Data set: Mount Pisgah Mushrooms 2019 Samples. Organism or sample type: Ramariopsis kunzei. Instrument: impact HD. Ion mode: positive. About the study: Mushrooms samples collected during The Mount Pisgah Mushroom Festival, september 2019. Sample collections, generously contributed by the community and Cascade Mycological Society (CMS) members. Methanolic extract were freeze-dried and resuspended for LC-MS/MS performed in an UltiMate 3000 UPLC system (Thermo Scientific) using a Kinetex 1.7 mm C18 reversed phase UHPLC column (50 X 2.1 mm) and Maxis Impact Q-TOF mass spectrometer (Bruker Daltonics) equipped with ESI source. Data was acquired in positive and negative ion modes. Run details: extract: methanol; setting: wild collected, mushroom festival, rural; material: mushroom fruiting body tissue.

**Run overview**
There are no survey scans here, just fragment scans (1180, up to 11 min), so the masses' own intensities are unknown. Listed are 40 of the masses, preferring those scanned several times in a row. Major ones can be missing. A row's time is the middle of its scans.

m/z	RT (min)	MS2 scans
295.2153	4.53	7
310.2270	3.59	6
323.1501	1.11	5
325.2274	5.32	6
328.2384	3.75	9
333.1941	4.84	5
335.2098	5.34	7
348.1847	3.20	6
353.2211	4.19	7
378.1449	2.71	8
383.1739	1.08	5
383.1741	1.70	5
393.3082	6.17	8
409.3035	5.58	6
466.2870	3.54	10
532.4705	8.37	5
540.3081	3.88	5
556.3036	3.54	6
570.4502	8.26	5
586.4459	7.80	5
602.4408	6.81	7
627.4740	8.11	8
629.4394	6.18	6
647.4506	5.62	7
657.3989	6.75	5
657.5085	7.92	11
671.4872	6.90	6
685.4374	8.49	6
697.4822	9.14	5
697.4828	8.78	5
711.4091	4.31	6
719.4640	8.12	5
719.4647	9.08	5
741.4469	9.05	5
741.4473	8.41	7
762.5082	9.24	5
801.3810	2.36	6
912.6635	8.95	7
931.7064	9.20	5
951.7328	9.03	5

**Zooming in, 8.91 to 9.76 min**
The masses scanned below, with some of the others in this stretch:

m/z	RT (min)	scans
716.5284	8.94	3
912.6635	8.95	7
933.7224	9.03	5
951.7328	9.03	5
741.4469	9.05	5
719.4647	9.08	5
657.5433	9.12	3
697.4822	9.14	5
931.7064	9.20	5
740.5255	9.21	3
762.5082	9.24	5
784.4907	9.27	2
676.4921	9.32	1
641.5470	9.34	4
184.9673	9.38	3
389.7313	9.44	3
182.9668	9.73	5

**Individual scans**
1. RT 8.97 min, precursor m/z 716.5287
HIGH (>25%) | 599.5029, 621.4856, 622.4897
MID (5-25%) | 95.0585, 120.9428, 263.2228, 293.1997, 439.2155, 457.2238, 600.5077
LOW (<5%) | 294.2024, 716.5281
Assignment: Tentatively the lipid PE 34:2 (C39H74NO8P, [M+H]+). A better scan would help confirm this. (p = 0.56).
Peak formulas, by exact mass:
716.5281 C39H75NO8P+ (precursor)
621.4856 C34H70O7P+ (loss of C5H5NO)
263.2228 C14H31O4+

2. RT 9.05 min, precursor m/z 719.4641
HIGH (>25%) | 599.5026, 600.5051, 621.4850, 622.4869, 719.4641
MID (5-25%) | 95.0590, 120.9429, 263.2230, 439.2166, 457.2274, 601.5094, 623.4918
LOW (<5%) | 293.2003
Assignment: Tentatively the lipid PA 36:4 (C39H69O8P, [M+Na]+). (p = 0.51).
Peak formulas, by exact mass:
719.4641 C39H69NaO8P+ (precursor)
621.4850 C39H66NaO4+ (loss of H3PO4)
599.5026 C37H68NaO4+ (loss of C2HO4P)
263.2230 C14H31O4+

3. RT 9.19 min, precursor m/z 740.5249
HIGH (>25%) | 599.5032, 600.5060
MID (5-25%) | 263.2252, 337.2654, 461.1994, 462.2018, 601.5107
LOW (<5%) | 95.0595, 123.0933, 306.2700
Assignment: phosphatidylethanolamine; PE 36:4; C41H74NO8P; [M+H]+.
Peak formulas, by exact mass:
599.5032 C39H67O4+ (loss of C2H8NO4P)

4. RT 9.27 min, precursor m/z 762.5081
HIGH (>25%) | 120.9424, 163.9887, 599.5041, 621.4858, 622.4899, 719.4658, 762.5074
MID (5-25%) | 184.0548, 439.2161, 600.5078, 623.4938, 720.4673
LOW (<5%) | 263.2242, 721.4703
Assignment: Comes out with scan 3, and together they fit one molecule, C41H74NO8P, as [M+H]+ there and [M+Na]+ here. Likely the lipid PE 36:4 (C41H74NO8P, [M+Na]+). This ion alone may not settle the call. (p = 0.84).
Peak formulas, by exact mass:
762.5074 C41H74NNaO8P+ (precursor)
719.4658 C39H69NaO8P+ (loss of C2H5N)

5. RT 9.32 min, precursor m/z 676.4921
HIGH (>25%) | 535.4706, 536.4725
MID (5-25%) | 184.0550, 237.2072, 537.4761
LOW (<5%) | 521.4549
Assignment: phosphatidylethanolamine; PE 31:1; C36H70NO8P; [M+H]+.
Peak formulas, by exact mass:
535.4706 C34H63O4+ (loss of C2H8NO4P)
521.4549 C33H61O4+ (loss of C3H10NO4P)

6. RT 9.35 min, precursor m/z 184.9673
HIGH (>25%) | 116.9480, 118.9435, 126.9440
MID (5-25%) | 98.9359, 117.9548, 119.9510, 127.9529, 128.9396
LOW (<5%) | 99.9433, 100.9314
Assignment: Reads as inorganic or metal-containing ion. (p = 0.80)

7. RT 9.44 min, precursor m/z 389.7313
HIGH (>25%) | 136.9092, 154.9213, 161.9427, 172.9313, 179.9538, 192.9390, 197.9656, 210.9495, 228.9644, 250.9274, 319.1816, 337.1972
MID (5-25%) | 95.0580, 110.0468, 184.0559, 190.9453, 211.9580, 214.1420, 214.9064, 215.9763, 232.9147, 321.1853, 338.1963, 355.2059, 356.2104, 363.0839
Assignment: Reads as inorganic or metal-containing ion. (p = 0.80)

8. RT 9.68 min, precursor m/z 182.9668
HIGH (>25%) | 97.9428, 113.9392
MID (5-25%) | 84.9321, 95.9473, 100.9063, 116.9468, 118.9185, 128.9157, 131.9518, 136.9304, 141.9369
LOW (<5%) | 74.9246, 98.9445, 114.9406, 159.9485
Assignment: Reads as inorganic or metal-containing ion. (p = 0.80)

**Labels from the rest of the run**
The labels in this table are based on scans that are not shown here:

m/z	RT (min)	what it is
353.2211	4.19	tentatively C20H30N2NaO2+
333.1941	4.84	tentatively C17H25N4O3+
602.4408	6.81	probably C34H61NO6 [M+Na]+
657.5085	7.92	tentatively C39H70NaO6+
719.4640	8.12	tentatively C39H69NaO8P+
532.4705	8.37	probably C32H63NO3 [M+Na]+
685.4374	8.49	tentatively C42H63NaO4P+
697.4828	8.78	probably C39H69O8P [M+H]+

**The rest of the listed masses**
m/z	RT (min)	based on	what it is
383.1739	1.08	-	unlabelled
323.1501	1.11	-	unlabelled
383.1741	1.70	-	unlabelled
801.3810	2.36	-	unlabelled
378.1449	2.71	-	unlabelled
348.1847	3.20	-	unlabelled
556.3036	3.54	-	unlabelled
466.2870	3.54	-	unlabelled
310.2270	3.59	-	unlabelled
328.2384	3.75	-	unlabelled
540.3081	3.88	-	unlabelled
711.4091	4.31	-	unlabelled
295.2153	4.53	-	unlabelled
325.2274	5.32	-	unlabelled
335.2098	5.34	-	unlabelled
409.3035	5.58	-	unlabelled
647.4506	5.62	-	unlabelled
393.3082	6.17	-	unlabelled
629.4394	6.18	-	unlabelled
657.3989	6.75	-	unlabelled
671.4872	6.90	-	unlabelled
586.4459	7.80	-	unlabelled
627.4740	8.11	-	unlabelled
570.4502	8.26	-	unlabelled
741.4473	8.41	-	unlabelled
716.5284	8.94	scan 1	tentatively PE 34:2, C39H74NO8P [M+H]+
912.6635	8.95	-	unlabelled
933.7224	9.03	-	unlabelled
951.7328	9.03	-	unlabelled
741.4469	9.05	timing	probably [M+2Na-H]+ of the molecule that gives 719.4647 (tentatively PA 36:4)
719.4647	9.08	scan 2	tentatively PA 36:4, C39H69O8P [M+Na]+
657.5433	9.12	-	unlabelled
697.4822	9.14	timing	probably [M+H]+ of the molecule that gives 719.4647 (tentatively PA 36:4)
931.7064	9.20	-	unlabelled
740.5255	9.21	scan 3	PE 36:4, C41H74NO8P [M+H]+
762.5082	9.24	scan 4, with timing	probably [M+Na]+ of the molecule that gives 740.5255 (PE 36:4)
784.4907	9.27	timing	probably [M+2Na-H]+ of the molecule that gives 740.5255 (PE 36:4)
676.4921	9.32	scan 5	PE 31:1, C36H70NO8P [M+H]+
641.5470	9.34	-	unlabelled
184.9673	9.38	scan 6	probably an inorganic or metal-containing ion
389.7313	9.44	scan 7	probably an inorganic or metal-containing ion
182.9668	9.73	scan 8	probably an inorganic or metal-containing ion

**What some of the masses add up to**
- At 9.08 min, 3 masses probably come from one molecule, tentatively PA 36:4 (C39H69O8P): 719.4647 [M+Na]+, 697.4822 [M+H]+ and 741.4469 [M+2Na-H]+.
- At 9.21 min, 3 masses probably come from one molecule, PE 36:4 (C41H74NO8P): 740.5255 [M+H]+, 762.5082 [M+Na]+ and 784.4907 [M+2Na-H]+.